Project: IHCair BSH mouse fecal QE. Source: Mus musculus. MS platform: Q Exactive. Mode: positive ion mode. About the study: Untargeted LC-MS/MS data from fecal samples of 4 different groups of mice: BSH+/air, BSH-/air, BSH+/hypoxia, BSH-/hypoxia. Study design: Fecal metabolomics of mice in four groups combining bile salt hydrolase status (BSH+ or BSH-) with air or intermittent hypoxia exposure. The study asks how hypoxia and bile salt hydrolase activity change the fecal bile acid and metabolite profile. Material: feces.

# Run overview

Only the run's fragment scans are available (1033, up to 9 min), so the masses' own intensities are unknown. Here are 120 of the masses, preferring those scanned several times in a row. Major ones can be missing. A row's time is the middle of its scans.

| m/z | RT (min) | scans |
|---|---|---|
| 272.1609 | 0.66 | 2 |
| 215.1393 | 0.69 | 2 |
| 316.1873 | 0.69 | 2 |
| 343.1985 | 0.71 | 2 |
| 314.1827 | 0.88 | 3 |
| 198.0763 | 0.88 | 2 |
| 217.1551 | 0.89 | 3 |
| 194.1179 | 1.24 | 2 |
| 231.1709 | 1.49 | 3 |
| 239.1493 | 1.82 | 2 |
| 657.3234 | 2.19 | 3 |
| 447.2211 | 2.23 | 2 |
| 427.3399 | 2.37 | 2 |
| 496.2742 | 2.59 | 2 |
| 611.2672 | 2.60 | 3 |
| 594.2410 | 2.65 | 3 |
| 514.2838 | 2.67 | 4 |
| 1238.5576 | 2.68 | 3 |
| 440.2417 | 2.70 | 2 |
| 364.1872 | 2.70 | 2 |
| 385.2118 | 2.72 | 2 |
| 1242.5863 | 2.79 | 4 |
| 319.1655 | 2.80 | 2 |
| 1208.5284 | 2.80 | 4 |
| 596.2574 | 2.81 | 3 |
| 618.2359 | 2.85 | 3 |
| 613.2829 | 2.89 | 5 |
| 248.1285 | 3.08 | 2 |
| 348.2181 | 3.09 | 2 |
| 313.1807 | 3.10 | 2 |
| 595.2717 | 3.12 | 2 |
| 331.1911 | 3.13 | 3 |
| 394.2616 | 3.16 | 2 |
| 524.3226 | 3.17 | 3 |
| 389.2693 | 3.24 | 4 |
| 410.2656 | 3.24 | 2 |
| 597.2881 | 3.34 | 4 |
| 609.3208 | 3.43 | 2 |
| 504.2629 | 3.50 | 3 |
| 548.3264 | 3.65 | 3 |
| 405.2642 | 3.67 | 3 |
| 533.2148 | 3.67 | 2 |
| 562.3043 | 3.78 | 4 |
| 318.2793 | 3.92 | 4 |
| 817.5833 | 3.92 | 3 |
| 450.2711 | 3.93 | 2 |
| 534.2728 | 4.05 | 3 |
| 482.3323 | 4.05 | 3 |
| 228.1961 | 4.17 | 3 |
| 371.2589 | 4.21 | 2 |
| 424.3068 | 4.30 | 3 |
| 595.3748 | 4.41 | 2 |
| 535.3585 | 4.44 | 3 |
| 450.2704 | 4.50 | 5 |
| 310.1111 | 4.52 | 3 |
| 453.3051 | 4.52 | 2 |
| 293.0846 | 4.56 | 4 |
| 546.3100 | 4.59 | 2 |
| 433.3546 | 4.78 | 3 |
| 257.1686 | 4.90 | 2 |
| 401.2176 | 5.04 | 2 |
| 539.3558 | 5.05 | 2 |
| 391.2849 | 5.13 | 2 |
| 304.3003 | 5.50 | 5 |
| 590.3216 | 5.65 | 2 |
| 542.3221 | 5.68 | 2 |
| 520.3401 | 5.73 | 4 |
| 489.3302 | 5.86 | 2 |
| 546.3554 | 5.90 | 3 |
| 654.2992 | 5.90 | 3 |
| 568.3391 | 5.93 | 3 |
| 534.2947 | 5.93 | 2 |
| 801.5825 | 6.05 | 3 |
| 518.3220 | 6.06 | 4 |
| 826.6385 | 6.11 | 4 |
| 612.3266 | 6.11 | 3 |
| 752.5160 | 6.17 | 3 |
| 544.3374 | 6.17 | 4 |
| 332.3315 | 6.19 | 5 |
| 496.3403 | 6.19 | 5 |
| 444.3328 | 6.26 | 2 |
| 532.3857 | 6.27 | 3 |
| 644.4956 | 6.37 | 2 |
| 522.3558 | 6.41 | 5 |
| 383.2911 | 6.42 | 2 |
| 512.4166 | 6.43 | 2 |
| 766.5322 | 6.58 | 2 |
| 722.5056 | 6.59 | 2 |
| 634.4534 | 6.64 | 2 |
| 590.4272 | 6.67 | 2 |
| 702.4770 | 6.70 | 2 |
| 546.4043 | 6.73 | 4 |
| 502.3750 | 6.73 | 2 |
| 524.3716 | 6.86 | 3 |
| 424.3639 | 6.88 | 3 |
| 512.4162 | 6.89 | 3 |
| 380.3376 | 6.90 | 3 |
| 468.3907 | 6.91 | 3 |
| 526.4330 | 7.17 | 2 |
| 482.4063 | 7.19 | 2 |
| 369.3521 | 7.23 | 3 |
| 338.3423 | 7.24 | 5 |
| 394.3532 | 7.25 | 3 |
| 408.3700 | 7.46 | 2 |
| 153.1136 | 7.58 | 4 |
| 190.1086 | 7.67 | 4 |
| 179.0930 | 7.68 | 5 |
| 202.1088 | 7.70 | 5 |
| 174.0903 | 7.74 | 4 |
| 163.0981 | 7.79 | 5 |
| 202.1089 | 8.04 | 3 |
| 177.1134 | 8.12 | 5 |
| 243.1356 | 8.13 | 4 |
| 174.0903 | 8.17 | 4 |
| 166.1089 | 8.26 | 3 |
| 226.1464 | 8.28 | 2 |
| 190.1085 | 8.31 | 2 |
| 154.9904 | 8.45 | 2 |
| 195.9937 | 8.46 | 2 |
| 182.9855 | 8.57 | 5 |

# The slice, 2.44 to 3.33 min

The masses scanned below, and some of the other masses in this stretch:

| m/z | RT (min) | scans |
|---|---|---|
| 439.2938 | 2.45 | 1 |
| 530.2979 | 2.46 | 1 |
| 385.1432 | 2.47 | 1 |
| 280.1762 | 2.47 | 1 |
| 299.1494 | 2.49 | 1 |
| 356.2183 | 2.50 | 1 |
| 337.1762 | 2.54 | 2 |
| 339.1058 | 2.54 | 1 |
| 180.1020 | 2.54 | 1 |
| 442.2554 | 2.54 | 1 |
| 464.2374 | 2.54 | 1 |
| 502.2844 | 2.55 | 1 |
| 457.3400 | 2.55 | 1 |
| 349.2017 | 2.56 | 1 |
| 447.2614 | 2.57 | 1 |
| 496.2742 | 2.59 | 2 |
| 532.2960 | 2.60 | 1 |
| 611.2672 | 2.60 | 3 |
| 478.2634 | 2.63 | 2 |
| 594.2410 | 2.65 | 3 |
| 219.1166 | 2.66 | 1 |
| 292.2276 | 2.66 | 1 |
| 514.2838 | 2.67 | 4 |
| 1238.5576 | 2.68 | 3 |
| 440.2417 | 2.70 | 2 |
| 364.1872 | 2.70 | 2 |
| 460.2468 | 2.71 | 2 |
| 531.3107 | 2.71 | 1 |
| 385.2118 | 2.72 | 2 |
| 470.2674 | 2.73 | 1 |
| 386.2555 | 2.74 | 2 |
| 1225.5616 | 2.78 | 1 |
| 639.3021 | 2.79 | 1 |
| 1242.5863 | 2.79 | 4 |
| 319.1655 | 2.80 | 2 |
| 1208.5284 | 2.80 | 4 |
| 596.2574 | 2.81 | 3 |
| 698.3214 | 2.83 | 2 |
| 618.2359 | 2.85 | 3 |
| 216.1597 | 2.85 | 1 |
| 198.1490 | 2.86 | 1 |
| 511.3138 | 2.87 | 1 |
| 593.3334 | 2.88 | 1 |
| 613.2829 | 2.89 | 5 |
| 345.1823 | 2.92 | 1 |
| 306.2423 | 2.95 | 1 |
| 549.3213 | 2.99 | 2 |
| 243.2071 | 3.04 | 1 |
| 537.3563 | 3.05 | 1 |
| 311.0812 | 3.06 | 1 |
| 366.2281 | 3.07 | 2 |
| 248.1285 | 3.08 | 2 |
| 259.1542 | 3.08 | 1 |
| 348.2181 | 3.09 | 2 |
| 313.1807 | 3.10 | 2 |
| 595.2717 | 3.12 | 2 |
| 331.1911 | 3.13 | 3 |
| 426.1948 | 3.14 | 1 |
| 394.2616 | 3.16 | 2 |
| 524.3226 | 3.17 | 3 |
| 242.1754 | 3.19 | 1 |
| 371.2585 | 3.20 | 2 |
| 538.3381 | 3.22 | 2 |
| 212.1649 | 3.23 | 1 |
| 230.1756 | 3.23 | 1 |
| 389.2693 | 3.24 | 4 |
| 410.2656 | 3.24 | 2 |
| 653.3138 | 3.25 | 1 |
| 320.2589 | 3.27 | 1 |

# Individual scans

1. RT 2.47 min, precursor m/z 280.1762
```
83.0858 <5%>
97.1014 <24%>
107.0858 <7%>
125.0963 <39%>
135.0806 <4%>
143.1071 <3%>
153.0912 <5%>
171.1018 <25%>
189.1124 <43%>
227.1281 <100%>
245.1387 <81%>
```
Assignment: Ion C12H26NO6+, likely [M+NH4]+ of C12H22O6; structure open. Estimated probability 0.99.
Peak formulas, by exact mass: m/z 83.0858 C6H11+ loss of C6H15NO6 | m/z 97.1014 C7H13+ loss of C5H13NO6 | m/z 107.0858 C8H11+ | m/z 125.0963 C8H13O+ | m/z 153.0912 C9H13O2+ | m/z 171.1018 C9H15O3+ | m/z 189.1124 C9H17O4+ loss of C3H9NO2 | m/z 227.1281 C12H19O4+ loss of 2 H2O + NH3 | m/z 245.1387 C12H21O5+ loss of H2O + NH3

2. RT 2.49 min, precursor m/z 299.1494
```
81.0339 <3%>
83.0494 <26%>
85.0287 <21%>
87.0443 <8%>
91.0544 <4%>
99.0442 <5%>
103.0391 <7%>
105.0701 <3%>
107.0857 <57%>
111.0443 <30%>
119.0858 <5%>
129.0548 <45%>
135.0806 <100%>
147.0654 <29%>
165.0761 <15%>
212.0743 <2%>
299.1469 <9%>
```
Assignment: Ion C15H23O6+, likely [M+H]+ of C15H22O6; structure open. Estimated probability 0.98.
Candidates for C15H22O6 [M+H]+, with the chance of each: Cc1ccc(C2OCC(O)C(C(O)C(O)CO)O2)cc1C: 0.17 | Cc1ccc(C2OC(CO)C(O)C(C(O)CO)O2)cc1C: 0.08 | Cc1ccc(C2OCC(O)C(C(O)C(O)CO)O2)c(C)c1: 0.06 | something else: 0.69
Peak formulas, by exact mass: m/z 83.0494 C5H7O+ | m/z 85.0287 C4H5O2+ | m/z 87.0443 C4H7O2+ | m/z 91.0544 C7H7+ | m/z 99.0442 C5H7O2+ | m/z 103.0391 C4H7O3+ loss of C11H16O3 | m/z 107.0857 C8H11+ loss of C7H12O6 | m/z 111.0443 C6H7O2+ loss of C9H16O4 | m/z 119.0858 C9H11+ loss of C6H12O6 | m/z 129.0548 C6H9O3+ loss of C9H14O3 | m/z 135.0806 C9H11O+ loss of C6H12O5 | m/z 147.0654 C6H11O4+ loss of C9H12O2 | m/z 165.0761 C6H13O5+ loss of C9H10O | m/z 299.1469 precursor

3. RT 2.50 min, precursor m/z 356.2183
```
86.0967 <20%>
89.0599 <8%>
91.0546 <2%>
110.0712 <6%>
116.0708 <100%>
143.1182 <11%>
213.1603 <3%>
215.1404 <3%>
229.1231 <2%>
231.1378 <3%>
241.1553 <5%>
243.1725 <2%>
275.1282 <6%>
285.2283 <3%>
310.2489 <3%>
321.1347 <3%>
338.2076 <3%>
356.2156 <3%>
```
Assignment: Ion C17H30N3O5+, likely [M+H]+ of C17H29N3O5; structure open. Estimated probability 0.92. Class: Carboxylic acids and derivatives.
Peak formulas, by exact mass: m/z 86.0967 C5H12N+ | m/z 110.0712 C5H8N3+ | m/z 116.0708 C5H10NO2+ | m/z 143.1182 C7H15N2O+ | m/z 241.1553 C12H21N2O3+ loss of C5H9NO2 | m/z 356.2156 precursor

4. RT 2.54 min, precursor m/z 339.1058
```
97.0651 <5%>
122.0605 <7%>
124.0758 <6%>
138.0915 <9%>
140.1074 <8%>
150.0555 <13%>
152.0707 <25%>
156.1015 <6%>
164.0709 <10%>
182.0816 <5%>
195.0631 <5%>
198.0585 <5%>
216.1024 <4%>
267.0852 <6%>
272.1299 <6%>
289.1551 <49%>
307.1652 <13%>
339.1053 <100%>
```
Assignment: Low-mass fragments fit 152.0707 C8H10NO2+, 138.0915 C8H12NO+, 124.0758 C7H10NO+, 122.0605 C7H8NO+, 97.0651 C6H9O+.

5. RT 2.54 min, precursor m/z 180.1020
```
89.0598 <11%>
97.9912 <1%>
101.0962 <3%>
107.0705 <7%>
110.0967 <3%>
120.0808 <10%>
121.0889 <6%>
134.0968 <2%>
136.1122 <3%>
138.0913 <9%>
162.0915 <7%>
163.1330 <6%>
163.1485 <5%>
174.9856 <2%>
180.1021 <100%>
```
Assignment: The ion is C10H14NO2+. Possibly formed in the source. Estimated probability 0.96.
Peak formulas, by exact mass: m/z 110.0967 C7H12N+ loss of C3H2O2 | m/z 120.0808 C8H10N+ loss of C2H4O2 | m/z 121.0889 C8H11N+• | m/z 134.0968 C9H12N+ loss of CH2O2 | m/z 136.1122 C9H14N+ loss of CO2 | m/z 138.0913 C8H12NO+ loss of C2H2O | m/z 162.0915 C10H12NO+ loss of H2O | m/z 180.1021 precursor

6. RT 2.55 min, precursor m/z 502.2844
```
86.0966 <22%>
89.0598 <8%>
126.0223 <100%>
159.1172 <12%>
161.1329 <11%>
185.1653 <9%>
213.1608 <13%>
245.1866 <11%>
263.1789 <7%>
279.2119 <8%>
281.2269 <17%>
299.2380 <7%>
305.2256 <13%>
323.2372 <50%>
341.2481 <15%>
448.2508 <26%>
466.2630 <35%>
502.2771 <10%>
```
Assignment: Ion C25H44NO7S+, likely [M+H]+ of C25H43NO7S; structure open. Estimated probability 0.93. Class: Steroids and steroid derivatives.
Candidates for C25H43NO7S [M+H]+, with the chance of each: CC(CC(=O)NCCS(=O)(=O)O)C1CCC2C3C(O)C(O)C4CC(O)CCC4(C)C3CCC12C (in silico): 0.13 | CC(CC(=O)NCCS(=O)(=O)O)C1CCC2C3C(O)CC4CC(O)CCC4(C)C3CC(O)C12C: 0.06 | CC12CCC(O)CC1CC(O)C1C2CCC2(C)C(C(CO)CC(=O)NCCS(=O)(=O)O)CCC12 (in silico): 0.03 | something else: 0.78
Peak formulas, by exact mass: m/z 86.0966 C5H12N+ | m/z 126.0223 C2H8NO3S+ | m/z 159.1172 C12H15+ | m/z 161.1329 C12H17+ | m/z 263.1789 C20H23+ | m/z 299.2380 C21H31O+ | m/z 305.2256 C23H29+ | m/z 323.2372 C23H31O+ | m/z 341.2481 C23H33O2+ | m/z 448.2508 C25H38NO4S+ loss of 3 H2O | m/z 466.2630 C25H40NO5S+ loss of 2 H2O

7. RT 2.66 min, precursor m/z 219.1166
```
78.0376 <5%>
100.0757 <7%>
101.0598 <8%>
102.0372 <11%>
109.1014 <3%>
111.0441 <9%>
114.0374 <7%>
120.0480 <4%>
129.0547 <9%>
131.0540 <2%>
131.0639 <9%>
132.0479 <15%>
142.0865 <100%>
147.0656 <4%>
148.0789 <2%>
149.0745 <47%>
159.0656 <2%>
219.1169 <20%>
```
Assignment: The ion is C9H19N2O2S+. Estimated probability 0.98. Class: Carboxylic acids and derivatives.
Peak formulas, by exact mass: m/z 78.0376 C2H8NS+ loss of C7H11NO2 | m/z 100.0757 C5H10NO+ loss of C4H9NOS | m/z 101.0598 C5H9O2+ loss of C4H10N2S | m/z 102.0372 C4H8NS+ loss of C5H11NO2 | m/z 111.0441 C6H7O2+ | m/z 114.0374 C5H8NS+ loss of C4H11NO2 | m/z 131.0639 C5H11N2S+ loss of C4H8O2 | m/z 132.0479 C5H10NOS+ loss of C4H9NO | m/z 142.0865 C7H12NO2+ loss of C2H7NS | m/z 149.0745 C5H13N2OS+ loss of C4H6O | m/z 219.1169 precursor

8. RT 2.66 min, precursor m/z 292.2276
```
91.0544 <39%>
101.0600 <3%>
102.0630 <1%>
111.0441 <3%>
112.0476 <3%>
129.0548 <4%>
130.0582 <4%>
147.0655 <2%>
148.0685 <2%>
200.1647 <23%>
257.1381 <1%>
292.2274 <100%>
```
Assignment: Ion C18H30NO2+, likely [M]+ of C18H30NO2; structure open. Estimated probability 0.80.
Candidates, with the chance of each: C[N+](C)(CCCCCCCCC(=O)O)Cc1ccccc1 as [M]+ (in silico): 0.14 | 11-(benzylamino)undecanoic acid, O=C(O)CCCCCCCCCCNCc1ccccc1 as [M+H]+: 0.03 | something else: 0.83
Peak formulas, by exact mass: m/z 91.0544 C7H7+ | m/z 101.0600 C5H9O2+ loss of C13H21N | m/z 111.0441 C6H7O2+ loss of C12H23N | m/z 200.1647 C11H22NO2+ loss of C7H8 | m/z 292.2274 precursor

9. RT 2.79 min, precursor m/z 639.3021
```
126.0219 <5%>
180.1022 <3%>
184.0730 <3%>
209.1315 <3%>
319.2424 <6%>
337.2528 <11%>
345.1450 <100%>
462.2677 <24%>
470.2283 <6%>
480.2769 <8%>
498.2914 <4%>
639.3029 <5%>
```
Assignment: Best ion formula, uncertain: C33H43N4O9+. Estimated probability 0.59.
Peak formulas, by exact mass: m/z 319.2424 C24H31+ | m/z 337.2528 C24H33O+ | m/z 345.1450 C18H21N2O5+ | m/z 470.2283 C25H32N3O6+ loss of C8H11NO3 | m/z 480.2769 C29H38NO5+ loss of C4H5N3O4 | m/z 639.3029 precursor

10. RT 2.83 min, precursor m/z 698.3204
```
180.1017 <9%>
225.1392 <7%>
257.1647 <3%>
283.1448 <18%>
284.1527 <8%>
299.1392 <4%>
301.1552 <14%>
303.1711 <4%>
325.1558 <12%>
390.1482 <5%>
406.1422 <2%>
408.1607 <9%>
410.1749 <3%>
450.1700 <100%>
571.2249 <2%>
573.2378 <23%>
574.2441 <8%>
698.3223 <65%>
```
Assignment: Best ion formula, uncertain: C35H48N5O8S+. Estimated probability 0.74.
Candidates for C35H47N5O8S [M+H]+, with the chance of each: C=CC1=C(C)C(Cc2[nH]c(Cc3[nH]c(CC4NC(=O)C(CC)=C4C)c(C)c3CCC(=O)O)c(CCC(=O)NCCS(=O)(=O)O)c2C)NC1=O (in silico): 0.15 | something else: 0.85
Peak formulas, by exact mass: m/z 180.1017 C10H14NO2+ | m/z 284.1527 C11H26NO5S+ | m/z 303.1711 C17H23N2O3+ | m/z 390.1482 C19H24N3O4S+ | m/z 450.1700 C21H28N3O6S+ | m/z 573.2378 C28H37N4O7S+ loss of C7H11NO | m/z 698.3223 precursor

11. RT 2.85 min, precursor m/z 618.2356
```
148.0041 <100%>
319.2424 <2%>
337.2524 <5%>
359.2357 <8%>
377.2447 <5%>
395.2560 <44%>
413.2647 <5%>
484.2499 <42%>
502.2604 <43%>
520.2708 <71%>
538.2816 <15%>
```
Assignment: [M+Na]+ of C26H45NO10S2; a weak lead is 3-Sulfocholyltaurine, CC(CCC(=O)NCCS(=O)(=O)O)C1CCC2C3C(O)CC4CC(OS(=O)(=O)O)CCC4(C)C3CC(O)C12C or something close to it. Estimated probability 0.52. Class: Steroids and steroid derivatives.
Candidates for C26H45NO10S2 [M+Na]+, with the chance of each: 3-Sulfocholyltaurine, CC(CCC(=O)NCCS(=O)(=O)O)C1CCC2C3C(O)CC4CC(OS(=O)(=O)O)CCC4(C)C3CC(O)C12C: 0.14 | CC(CCC(=O)NCCS(=O)(=O)O)C1CCC2C3C(OS(=O)(=O)O)CC4CC(O)CCC4(C)C3CC(O)C12C: 0.09 | CC(CCC(=O)NCCS(=O)(=O)O)C1CCC2C3C(OS(=O)(=O)O)C(O)C4CC(O)CCC4(C)C3CCC12C: 0.07 | something else: 0.70
Peak formulas, by exact mass: m/z 337.2524 C24H33O+ | m/z 484.2499 C25H40O7S+• | m/z 502.2604 C25H42O8S+• | m/z 520.2708 C26H43NNaO6S+ loss of H2O4S | m/z 538.2816 C26H45NNaO7S+ loss of SO3

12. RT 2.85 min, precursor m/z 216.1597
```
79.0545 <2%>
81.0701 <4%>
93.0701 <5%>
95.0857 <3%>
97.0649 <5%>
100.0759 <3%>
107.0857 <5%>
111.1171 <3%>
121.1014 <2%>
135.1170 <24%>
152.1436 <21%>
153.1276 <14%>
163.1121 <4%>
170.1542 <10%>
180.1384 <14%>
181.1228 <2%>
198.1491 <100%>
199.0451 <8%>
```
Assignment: Ion C11H22NO3+, likely [M+H]+ of C11H21NO3; structure open. Estimated probability 1.00.
Candidates for C11H21NO3 [M+H]+, with the chance of each: 11-amino-11-oxoundecanoic acid, NC(=O)CCCCCCCCCC(=O)O (in silico): 0.19 | 11-amino-2-oxoundecanoic acid, NCCCCCCCCCC(=O)C(=O)O: 0.03 | something else: 0.78
Peak formulas, by exact mass: m/z 93.0701 C7H9+ | m/z 97.0649 C6H9O+ loss of C5H13NO2 | m/z 107.0857 C8H11+ | m/z 135.1170 C10H15+ | m/z 152.1436 C10H18N+ loss of CH2O2 + H2O | m/z 153.1276 C10H17O+ loss of CH5NO2 | m/z 163.1121 C11H15O+ loss of 2 H2O + NH3 | m/z 170.1542 C10H20NO+ loss of CH2O2 | m/z 180.1384 C11H18NO+ loss of 2 H2O | m/z 198.1491 C11H20NO2+ loss of H2O

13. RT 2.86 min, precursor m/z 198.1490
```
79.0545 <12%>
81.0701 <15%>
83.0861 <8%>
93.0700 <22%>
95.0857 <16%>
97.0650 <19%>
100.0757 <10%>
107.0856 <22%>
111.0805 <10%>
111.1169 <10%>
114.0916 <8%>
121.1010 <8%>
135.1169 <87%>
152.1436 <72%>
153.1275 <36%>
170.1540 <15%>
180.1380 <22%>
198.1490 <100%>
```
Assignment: Appears at about the same time as scan 12, and the two masses fit one molecule, C11H21NO3, as [M+H]+ there and [M+H-H2O]+ here. The ion is then C11H20NO2+.
Peak formulas, by exact mass: m/z 79.0545 C6H7+ loss of C5H13NO2 | m/z 81.0701 C6H9+ loss of C5H11NO2 | m/z 83.0861 C6H11+ loss of C5H9NO2 | m/z 93.0700 C7H9+ loss of C4H11NO2 | m/z 95.0857 C7H11+ loss of C4H9NO2 | m/z 97.0650 C6H9O+ loss of C5H11NO | m/z 100.0757 C5H10NO+ loss of C6H10O | m/z 107.0856 C8H11+ loss of C3H9NO2 | m/z 111.0805 C7H11O+ loss of C4H9NO | m/z 111.1169 C8H15+ loss of C3H5NO2 | m/z 114.0916 C6H12NO+ loss of C5H8O | m/z 121.1010 C9H13+ loss of C2H7NO2 | m/z 135.1169 C10H15+ loss of CH5NO2 | m/z 152.1436 C10H18N+ loss of CH2O2 | m/z 153.1275 C10H17O+ loss of CH3NO | m/z 170.1540 C10H20NO+ loss of CO | m/z 180.1380 C11H18NO+ loss of H2O | m/z 198.1490 precursor

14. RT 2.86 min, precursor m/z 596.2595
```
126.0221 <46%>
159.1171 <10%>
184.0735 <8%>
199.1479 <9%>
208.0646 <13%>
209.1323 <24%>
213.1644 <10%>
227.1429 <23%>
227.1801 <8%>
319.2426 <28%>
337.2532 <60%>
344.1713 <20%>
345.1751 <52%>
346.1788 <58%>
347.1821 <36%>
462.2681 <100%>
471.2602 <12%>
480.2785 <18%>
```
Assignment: Best ion formula, uncertain: C26H46NO10S2+. Estimated probability 0.52.
Candidates for C26H45NO10S2 [M+H]+, with the chance of each: 3-Sulfocholyltaurine, CC(CCC(=O)NCCS(=O)(=O)O)C1CCC2C3C(O)CC4CC(OS(=O)(=O)O)CCC4(C)C3CC(O)C12C: 0.35 | something else: 0.65
Peak formulas, by exact mass: m/z 126.0221 C2H8NO3S+ | m/z 159.1171 C12H15+ | m/z 199.1479 C15H19+ | m/z 208.0646 C7H14NO4S+ | m/z 209.1323 C16H17+ | m/z 213.1644 C16H21+ | m/z 227.1429 C16H19O+ | m/z 227.1801 C17H23+ | m/z 319.2426 C24H31+ | m/z 337.2532 C24H33O+ | m/z 345.1751 C13H29O10+

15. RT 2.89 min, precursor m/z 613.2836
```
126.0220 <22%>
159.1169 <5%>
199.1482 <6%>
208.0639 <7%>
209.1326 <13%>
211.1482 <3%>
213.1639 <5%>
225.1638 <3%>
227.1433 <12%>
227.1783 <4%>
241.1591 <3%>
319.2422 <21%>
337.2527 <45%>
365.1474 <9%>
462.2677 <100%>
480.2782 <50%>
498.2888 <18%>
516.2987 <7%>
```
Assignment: Appears at about the same time as scan 11, and the two masses fit one molecule, C26H45NO10S2, as [M+Na]+ there and [M+NH4]+ here. That would make the ion C26H49N2O10S2+.

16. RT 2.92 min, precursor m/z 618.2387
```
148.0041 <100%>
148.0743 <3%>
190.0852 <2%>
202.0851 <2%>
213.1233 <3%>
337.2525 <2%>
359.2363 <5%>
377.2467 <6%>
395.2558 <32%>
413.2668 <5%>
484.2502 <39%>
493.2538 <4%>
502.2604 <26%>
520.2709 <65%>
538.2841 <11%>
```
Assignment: [M+Na]+ of C26H45NO10S2; a weak lead is 3-Sulfocholyltaurine, CC(CCC(=O)NCCS(=O)(=O)O)C1CCC2C3C(O)CC4CC(OS(=O)(=O)O)CCC4(C)C3CC(O)C12C or something close to it. Estimated probability 0.52. Class: Steroids and steroid derivatives.
Candidates for C26H45NO10S2 [M+Na]+, with the chance of each: 3-Sulfocholyltaurine, CC(CCC(=O)NCCS(=O)(=O)O)C1CCC2C3C(O)CC4CC(OS(=O)(=O)O)CCC4(C)C3CC(O)C12C: 0.14 | CC(CCC(=O)NCCS(=O)(=O)O)C1CCC2C3C(OS(=O)(=O)O)CC4CC(O)CCC4(C)C3CC(O)C12C: 0.09 | CC(CCC(=O)NCCS(=O)(=O)O)C1CCC2C3C(OS(=O)(=O)O)C(O)C4CC(O)CCC4(C)C3CCC12C: 0.07 | something else: 0.70
Peak formulas, by exact mass: m/z 413.2668 C24H38NaO4+ | m/z 484.2502 C25H40O7S+• | m/z 502.2604 C25H42O8S+• | m/z 520.2709 C26H43NNaO6S+ loss of H2O4S

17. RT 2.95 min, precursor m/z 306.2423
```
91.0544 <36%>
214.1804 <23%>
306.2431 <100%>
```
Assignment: The ion is C19H32NO2+. Estimated probability 0.92.
Peak formulas, by exact mass: m/z 91.0544 C7H7+ | m/z 214.1804 C12H24NO2+ loss of C7H8 | m/z 306.2431 precursor

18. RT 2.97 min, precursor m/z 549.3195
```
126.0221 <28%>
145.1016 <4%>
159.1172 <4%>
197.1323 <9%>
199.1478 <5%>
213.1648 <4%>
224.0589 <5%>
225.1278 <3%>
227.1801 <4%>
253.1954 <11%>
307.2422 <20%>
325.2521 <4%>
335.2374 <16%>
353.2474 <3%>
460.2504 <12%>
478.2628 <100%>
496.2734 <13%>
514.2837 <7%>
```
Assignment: Ion C26H49N2O8S+, likely [M+NH4]+ of C26H45NO8S; structure open. Estimated probability 0.70. Class: Steroids and steroid derivatives.
Candidates for C26H45NO8S [M+NH4]+, with the chance of each: CC(CC(O)C(=O)NCCS(=O)(=O)O)C1CCC2C3C(O)CC4CC(O)CCC4(C)C3CC(O)C12C: 0.11 | CC(CC(O)C(=O)NCCS(=O)(=O)O)C1CC(O)C2C3C(O)CC4CC(O)CCC4(C)C3CCC12C: 0.03 | something else: 0.86
Peak formulas, by exact mass: m/z 126.0221 C2H8NO3S+ | m/z 145.1016 C11H13+ | m/z 159.1172 C12H15+ | m/z 197.1323 C15H17+ | m/z 199.1478 C15H19+ | m/z 224.0589 C7H14NO5S+ | m/z 253.1954 C19H25+ | m/z 478.2628 C26H40NO5S+ | m/z 496.2734 C26H42NO6S+ loss of 2 H2O + NH3 | m/z 514.2837 C26H44NO7S+ loss of H2O + NH3

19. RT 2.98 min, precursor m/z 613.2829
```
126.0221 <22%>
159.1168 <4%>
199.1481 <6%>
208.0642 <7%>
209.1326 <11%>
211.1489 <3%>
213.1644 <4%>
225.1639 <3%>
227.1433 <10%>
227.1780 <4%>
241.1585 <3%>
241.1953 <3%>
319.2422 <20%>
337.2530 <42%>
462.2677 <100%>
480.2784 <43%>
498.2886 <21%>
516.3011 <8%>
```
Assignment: Comes out with scan 11, and together they fit one molecule, C26H45NO10S2, as [M+Na]+ there and [M+NH4]+ here. The ion is then C26H49N2O10S2+.

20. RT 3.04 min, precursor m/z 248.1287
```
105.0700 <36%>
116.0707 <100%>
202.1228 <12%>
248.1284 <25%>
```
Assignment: Tentatively 1-(3-phenylpropanoyl)pyrrolidine-2-carboxylic acid, O=C(O)C1CCCN1C(=O)CCc1ccccc1 (C14H17NO3, [M+H]+). Estimated probability 0.59. Class: Carboxylic acids and derivatives.
Candidates for C14H17NO3 [M+H]+, with the chance of each: 1-(3-phenylpropanoyl)pyrrolidine-2-carboxylic acid, O=C(O)C1CCCN1C(=O)CCc1ccccc1: 0.59 | something else: 0.41
Peak formulas, by exact mass: m/z 105.0700 C8H9+ loss of C6H9NO3 | m/z 116.0707 C5H10NO2+ loss of C9H8O | m/z 202.1228 C13H16NO+ loss of CH2O2 | m/z 248.1284 precursor

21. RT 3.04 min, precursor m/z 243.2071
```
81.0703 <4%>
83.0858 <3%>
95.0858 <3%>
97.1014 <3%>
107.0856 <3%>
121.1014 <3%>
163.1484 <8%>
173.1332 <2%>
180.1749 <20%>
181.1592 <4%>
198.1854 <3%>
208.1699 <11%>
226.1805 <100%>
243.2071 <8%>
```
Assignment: Ion C13H27N2O2+, likely [M+H]+ of C13H26N2O2; structure open. Estimated probability 0.90. Class: Fatty Acyls.
Candidates for C13H26N2O2 [M+H]+, with the chance of each: tridecanediamide, NC(=O)CCCCCCCCCCCC(N)=O: 0.39 | something else: 0.61
Peak formulas, by exact mass: m/z 163.1484 C12H19+ | m/z 180.1749 C12H22N+ loss of CH5NO2 | m/z 208.1699 C13H22NO+ loss of H2O + NH3 | m/z 226.1805 C13H24NO2+ loss of NH3 | m/z 243.2071 precursor

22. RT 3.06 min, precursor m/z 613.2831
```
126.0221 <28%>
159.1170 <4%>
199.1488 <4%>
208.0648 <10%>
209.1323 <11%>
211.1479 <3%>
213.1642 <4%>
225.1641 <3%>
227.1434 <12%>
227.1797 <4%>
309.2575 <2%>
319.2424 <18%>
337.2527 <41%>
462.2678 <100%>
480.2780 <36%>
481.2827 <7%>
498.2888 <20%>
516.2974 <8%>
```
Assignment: This mass peaks at the same time as that of scan 11, and together they fit one molecule, C26H45NO10S2, as [M+Na]+ there and [M+NH4]+ here. The ion is then C26H49N2O10S2+.

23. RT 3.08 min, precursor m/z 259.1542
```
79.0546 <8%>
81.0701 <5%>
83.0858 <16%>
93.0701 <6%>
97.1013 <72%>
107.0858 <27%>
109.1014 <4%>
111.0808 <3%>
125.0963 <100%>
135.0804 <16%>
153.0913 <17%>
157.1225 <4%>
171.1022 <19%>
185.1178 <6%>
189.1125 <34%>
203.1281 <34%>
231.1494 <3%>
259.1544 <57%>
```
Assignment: Level 3: related to the [M+H]+ ion of Diethyl 2-methyl-3-oxosuccinate, CCOC(=O)C(=O)C(C)C(=O)OCC, with +C4H8 (+56.0626 Da). Likely C13H22O5, observed as [M+H]+. The link is tentative.
Peak formulas, by exact mass: m/z 79.0546 C6H7+ loss of C7H16O5 | m/z 81.0701 C6H9+ loss of C7H14O5 | m/z 83.0858 C6H11+ loss of C7H12O5 | m/z 93.0701 C7H9+ loss of C6H14O5 | m/z 97.1013 C7H13+ loss of C6H10O5 | m/z 107.0858 C8H11+ loss of C5H12O5 | m/z 125.0963 C8H13O+ loss of C5H10O4 | m/z 135.0804 C9H11O+ | m/z 153.0913 C9H13O2+ loss of C4H10O3 | m/z 157.1225 C9H17O2+ loss of C4H6O3 | m/z 185.1178 C10H17O3+ loss of C3H6O2 | m/z 203.1281 C10H19O4+ loss of C3H4O | m/z 259.1544 precursor

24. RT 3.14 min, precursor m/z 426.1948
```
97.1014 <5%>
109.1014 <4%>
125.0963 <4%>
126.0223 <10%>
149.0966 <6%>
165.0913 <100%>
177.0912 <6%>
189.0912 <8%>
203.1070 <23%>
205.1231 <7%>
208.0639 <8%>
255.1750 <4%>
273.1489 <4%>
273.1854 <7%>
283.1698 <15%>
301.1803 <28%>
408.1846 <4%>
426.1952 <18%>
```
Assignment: The ion is C21H32NO6S+. Estimated probability 0.90.
Peak formulas, by exact mass: m/z 97.1014 C7H13+ | m/z 126.0223 C2H8NO3S+ | m/z 149.0966 C10H13O+ | m/z 165.0913 C10H13O2+ | m/z 177.0912 C11H13O2+ | m/z 189.0912 C12H13O2+ | m/z 203.1070 C13H15O2+ | m/z 205.1231 C13H17O2+ | m/z 208.0639 C7H14NO4S+ | m/z 273.1854 C18H25O2+ loss of C3H7NO4S | m/z 283.1698 C19H23O2+ | m/z 301.1803 C19H25O3+ loss of C2H7NO3S | m/z 408.1846 C21H30NO5S+ loss of H2O | m/z 426.1952 precursor

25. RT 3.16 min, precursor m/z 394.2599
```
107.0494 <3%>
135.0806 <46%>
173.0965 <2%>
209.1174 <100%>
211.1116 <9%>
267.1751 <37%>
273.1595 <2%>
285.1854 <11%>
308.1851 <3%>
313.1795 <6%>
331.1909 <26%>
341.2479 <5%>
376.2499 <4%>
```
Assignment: The ion is C22H36NO5+. A better scan would help confirm this. Estimated probability 0.92.
Peak formulas, by exact mass: m/z 135.0806 C9H11O+ | m/z 209.1174 C12H17O3+ loss of C10H19NO2 | m/z 211.1116 C15H15O+ | m/z 267.1751 C19H23O+ | m/z 285.1854 C19H25O2+ | m/z 313.1795 C20H25O3+ | m/z 331.1909 C20H27O4+

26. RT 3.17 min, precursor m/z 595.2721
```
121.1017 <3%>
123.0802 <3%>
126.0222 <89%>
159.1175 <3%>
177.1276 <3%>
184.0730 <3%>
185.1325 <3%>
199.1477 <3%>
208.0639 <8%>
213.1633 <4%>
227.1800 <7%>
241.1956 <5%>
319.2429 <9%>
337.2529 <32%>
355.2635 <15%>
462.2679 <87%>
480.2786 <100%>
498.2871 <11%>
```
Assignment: Ion C26H47N2O9S2+, likely [M+NH4]+ of C26H43NO9S2; structure open.

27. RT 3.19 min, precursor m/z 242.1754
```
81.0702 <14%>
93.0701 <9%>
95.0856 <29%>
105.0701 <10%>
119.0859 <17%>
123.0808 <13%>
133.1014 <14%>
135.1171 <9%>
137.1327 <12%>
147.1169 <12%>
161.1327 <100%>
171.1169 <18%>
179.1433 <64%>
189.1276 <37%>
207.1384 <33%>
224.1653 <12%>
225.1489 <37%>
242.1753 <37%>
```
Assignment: The ion is C13H24NO3+. Estimated probability 0.99.
Peak formulas, by exact mass: m/z 81.0702 C6H9+ loss of C7H15NO3 | m/z 93.0701 C7H9+ loss of C6H15NO3 | m/z 95.0856 C7H11+ loss of C6H13NO3 | m/z 105.0701 C8H9+ | m/z 119.0859 C9H11+ | m/z 123.0808 C8H11O+ loss of C5H13NO2 | m/z 133.1014 C10H13+ | m/z 135.1171 C10H15+ loss of C3H9NO3 | m/z 137.1327 C10H17+ loss of C3H7NO3 | m/z 147.1169 C11H15+ | m/z 161.1327 C12H17+ | m/z 171.1169 C13H15+ | m/z 179.1433 C12H19O+ loss of CH5NO2 | m/z 189.1276 C13H17O+ loss of 2 H2O + NH3 | m/z 207.1384 C13H19O2+ loss of H2O + NH3 | m/z 224.1653 C13H22NO2+ loss of H2O | m/z 225.1489 C13H21O3+ loss of NH3 | m/z 242.1753 precursor

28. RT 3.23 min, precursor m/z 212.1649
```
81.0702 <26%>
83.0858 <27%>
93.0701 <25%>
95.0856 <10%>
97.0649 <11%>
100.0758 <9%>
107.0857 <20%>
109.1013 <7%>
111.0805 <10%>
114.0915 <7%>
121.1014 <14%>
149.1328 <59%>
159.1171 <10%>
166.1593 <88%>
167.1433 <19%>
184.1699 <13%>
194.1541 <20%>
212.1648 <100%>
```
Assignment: The ion is C12H22NO2+. Estimated probability 1.00.
Peak formulas, by exact mass: m/z 81.0702 C6H9+ loss of C6H13NO2 | m/z 83.0858 C6H11+ loss of C6H11NO2 | m/z 93.0701 C7H9+ loss of C5H13NO2 | m/z 95.0856 C7H11+ loss of C5H11NO2 | m/z 97.0649 C6H9O+ loss of C6H13NO | m/z 100.0758 C5H10NO+ loss of C7H12O | m/z 107.0857 C8H11+ loss of C4H11NO2 | m/z 109.1013 C8H13+ loss of C4H9NO2 | m/z 111.0805 C7H11O+ loss of C5H11NO | m/z 114.0915 C6H12NO+ loss of C6H10O | m/z 121.1014 C9H13+ loss of C3H9NO2 | m/z 149.1328 C11H17+ loss of CH5NO2 | m/z 159.1171 C12H15+ loss of 2 H2O + NH3 | m/z 166.1593 C11H20N+ loss of CH2O2 | m/z 167.1433 C11H19O+ loss of CH3NO | m/z 184.1699 C11H22NO+ loss of CO | m/z 194.1541 C12H20NO+ loss of H2O | m/z 212.1648 precursor

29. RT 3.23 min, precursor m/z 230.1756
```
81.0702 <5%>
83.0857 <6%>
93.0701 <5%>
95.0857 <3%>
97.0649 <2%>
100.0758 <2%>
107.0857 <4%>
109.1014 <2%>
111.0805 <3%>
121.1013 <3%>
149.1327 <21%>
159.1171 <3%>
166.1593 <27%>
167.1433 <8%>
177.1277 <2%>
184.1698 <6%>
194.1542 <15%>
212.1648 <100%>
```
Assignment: Ion C12H24NO3+, likely [M+H]+ of C12H23NO3; structure open. Estimated probability 0.98. Class: Fatty Acyls.
Candidates for C12H23NO3 [M+H]+, with the chance of each: 12-amino-12-oxododecanoic acid, NC(=O)CCCCCCCCCCC(=O)O (in silico): 0.21 | something else: 0.79
Peak formulas, by exact mass: m/z 81.0702 C6H9+ loss of C6H15NO3 | m/z 83.0857 C6H11+ loss of C6H13NO3 | m/z 93.0701 C7H9+ | m/z 107.0857 C8H11+ | m/z 149.1327 C11H17+ | m/z 166.1593 C11H20N+ loss of CH2O2 + H2O | m/z 167.1433 C11H19O+ loss of CH5NO2 | m/z 184.1698 C11H22NO+ loss of CH2O2 | m/z 194.1542 C12H20NO+ loss of 2 H2O | m/z 212.1648 C12H22NO2+ loss of H2O

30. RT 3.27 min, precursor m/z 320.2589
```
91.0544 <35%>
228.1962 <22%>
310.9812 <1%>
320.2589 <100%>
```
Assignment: The ion is C20H34NO2+. Estimated probability 0.99.
Candidates, with the chance of each: CC1CC(C)(C)OC(C(C)(C)C[N+](C)(C)Cc2ccccc2)O1 as [M]+: 0.22 | benzyl-dimethyl-(2-nonoxy-2-oxoethyl)azanium, CCCCCCCCCOC(=O)C[N+](C)(C)Cc1ccccc1 as [M]+: 0.11 | benzyl N-dodecylcarbamate, CCCCCCCCCCCCNC(=O)OCc1ccccc1 as [M+H]+: 0.06 | something else: 0.61
Peak formulas, by exact mass: m/z 91.0544 C7H7+ | m/z 228.1962 C13H26NO2+ loss of C7H8 | m/z 320.2589 precursor

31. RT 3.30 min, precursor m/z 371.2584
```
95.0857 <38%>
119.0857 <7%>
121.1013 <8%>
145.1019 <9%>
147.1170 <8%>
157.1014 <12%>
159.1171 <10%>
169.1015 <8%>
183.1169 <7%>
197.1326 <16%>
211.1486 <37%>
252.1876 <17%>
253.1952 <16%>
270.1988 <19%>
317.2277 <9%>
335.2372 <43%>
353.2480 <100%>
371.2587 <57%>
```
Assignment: Level 3: related to the [M+H-H2O]+ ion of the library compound, CC(C=CC(=O)O)C1CCC2C3C(O)CC4CC(O)CCC4(C)C3CCC12C, with -H2 (-2.0157 Da). That gives C24H35O3+. The link is tentative.
Peak formulas, by exact mass: m/z 95.0857 C7H11+ | m/z 119.0857 C9H11+ | m/z 121.1013 C9H13+ | m/z 145.1019 C11H13+ | m/z 147.1170 C11H15+ | m/z 157.1014 C12H13+ | m/z 159.1171 C12H15+ | m/z 169.1015 C13H13+ | m/z 183.1169 C14H15+ loss of C10H20O3 | m/z 197.1326 C15H17+ loss of C9H18O3 | m/z 211.1486 C16H19+ loss of C8H16O3 | m/z 252.1876 C19H24+• | m/z 253.1952 C19H25+ loss of C5H10O3 | m/z 317.2277 C24H29+ loss of 3 H2O | m/z 335.2372 C24H31O+ loss of 2 H2O | m/z 353.2480 C24H33O2+ loss of H2O | m/z 371.2587 precursor

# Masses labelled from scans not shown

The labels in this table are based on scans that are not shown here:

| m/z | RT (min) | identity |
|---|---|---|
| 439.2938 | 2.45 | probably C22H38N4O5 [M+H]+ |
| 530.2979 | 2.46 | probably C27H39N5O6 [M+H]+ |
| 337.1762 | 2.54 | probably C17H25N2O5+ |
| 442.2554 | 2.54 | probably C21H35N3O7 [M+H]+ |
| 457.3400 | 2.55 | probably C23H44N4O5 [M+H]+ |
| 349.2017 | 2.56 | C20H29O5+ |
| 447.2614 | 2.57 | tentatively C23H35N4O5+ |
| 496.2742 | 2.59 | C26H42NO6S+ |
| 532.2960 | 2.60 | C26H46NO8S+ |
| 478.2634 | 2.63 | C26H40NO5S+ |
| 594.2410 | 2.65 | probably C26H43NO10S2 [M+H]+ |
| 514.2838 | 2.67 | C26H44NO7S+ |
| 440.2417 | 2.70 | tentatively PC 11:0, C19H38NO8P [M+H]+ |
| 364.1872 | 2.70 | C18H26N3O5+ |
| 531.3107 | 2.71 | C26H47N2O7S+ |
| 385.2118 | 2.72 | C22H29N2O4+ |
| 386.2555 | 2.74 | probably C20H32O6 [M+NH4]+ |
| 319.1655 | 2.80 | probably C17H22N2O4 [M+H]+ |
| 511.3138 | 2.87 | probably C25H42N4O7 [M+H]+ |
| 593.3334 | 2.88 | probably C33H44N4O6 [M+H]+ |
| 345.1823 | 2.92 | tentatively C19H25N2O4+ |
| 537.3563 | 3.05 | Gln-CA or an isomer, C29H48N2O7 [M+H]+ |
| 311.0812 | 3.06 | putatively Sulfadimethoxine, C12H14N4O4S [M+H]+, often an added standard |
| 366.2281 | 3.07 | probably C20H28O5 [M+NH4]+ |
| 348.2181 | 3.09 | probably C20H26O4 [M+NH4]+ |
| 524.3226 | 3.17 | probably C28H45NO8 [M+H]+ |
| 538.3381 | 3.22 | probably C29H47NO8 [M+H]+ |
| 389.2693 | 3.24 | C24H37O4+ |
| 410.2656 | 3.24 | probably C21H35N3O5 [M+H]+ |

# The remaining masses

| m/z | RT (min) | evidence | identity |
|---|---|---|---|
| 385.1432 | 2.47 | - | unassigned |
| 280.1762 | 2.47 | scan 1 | probably C12H22O6 [M+NH4]+ |
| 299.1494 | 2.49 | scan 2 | probably C15H22O6 [M+H]+ |
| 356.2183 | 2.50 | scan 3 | probably C17H29N3O5 [M+H]+ |
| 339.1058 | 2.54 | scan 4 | unassigned |
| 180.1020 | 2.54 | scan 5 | C10H14NO2+ |
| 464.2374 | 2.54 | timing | probably [M+Na]+ of the molecule that gives 442.2554 (C21H35N3O7) |
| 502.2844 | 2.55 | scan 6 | probably C25H43NO7S [M+H]+ |
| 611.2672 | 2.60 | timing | probably [M+NH4]+ of the molecule that gives 594.2410 (C26H43NO10S2) |
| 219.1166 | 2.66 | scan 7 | C9H19N2O2S+ |
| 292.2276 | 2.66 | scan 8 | probably C18H30NO2 [M]+ |
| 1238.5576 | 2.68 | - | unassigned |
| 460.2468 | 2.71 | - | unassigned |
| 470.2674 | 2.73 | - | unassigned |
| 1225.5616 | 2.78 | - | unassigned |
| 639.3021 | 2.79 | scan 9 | tentatively C33H43N4O9+ |
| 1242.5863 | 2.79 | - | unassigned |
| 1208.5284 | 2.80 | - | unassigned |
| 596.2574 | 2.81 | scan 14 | tentatively C26H46NO10S2+ |
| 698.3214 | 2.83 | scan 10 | tentatively C35H48N5O8S+ |
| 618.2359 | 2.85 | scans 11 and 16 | tentatively 3-Sulfocholyltaurine or an isomer, C26H45NO10S2 [M+Na]+ |
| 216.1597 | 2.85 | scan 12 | probably C11H21NO3 [M+H]+ |
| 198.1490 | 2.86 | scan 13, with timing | probably [M+H-H2O]+ of the molecule that gives 216.1597 (C11H21NO3) |
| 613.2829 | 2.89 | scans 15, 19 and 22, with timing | probably [M+NH4]+ of the molecule that gives 618.2359 (tentatively 3-Sulfocholyltaurine or an isomer) |
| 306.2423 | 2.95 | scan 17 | C19H32NO2+ |
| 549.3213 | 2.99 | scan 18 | probably C26H45NO8S [M+NH4]+ |
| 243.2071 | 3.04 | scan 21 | probably C13H26N2O2 [M+H]+ |
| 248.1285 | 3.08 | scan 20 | tentatively 1-(3-phenylpropanoyl)pyrrolidine-2-carboxylic acid, C14H17NO3 [M+H]+ |
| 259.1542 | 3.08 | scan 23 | probably C13H22O5 [M+H]+ |
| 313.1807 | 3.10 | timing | probably [M+H-2H2O]+ of the molecule that gives 366.2281 (C20H28O5) |
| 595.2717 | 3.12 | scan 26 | probably C26H43NO9S2 [M+NH4]+ |
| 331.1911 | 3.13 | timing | probably [M+H-H2O]+ of the molecule that gives 366.2281 (C20H28O5) |
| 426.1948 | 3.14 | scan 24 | C21H32NO6S+ |
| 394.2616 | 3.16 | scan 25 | probably C22H36NO5+ |
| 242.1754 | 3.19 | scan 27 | C13H24NO3+ |
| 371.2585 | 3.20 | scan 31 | C24H35O3+ |
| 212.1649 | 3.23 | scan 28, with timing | probably [M+H-H2O]+ of the molecule that gives 230.1756 (C12H23NO3) |
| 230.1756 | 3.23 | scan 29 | probably C12H23NO3 [M+H]+ |
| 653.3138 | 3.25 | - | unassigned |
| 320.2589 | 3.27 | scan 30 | C20H34NO2+ |

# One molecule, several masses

- At 2.54 min, 2 masses probably come from one molecule, C21H35N3O7: 442.2554 [M+H]+ and 464.2374 [M+Na]+.
- At 2.65 min, 2 masses probably come from one molecule, C26H43NO10S2: 594.2410 [M+H]+ and 611.2672 [M+NH4]+.
- At 2.85 min, 2 masses probably come from one molecule, tentatively 3-Sulfocholyltaurine or an isomer (C26H45NO10S2): 618.2359 [M+Na]+ and 613.2829 [M+NH4]+.
- At 2.85 min, 2 masses probably come from one molecule, C11H21NO3: 216.1597 [M+H]+ and 198.1490 [M+H-H2O]+.
- At 3.07 min, 3 masses probably come from one molecule, C20H28O5: 366.2281 [M+NH4]+, 331.1911 [M+H-H2O]+ and 313.1807 [M+H-2H2O]+.
- At 3.23 min, 2 masses probably come from one molecule, C12H23NO3: 230.1756 [M+H]+ and 212.1649 [M+H-H2O]+.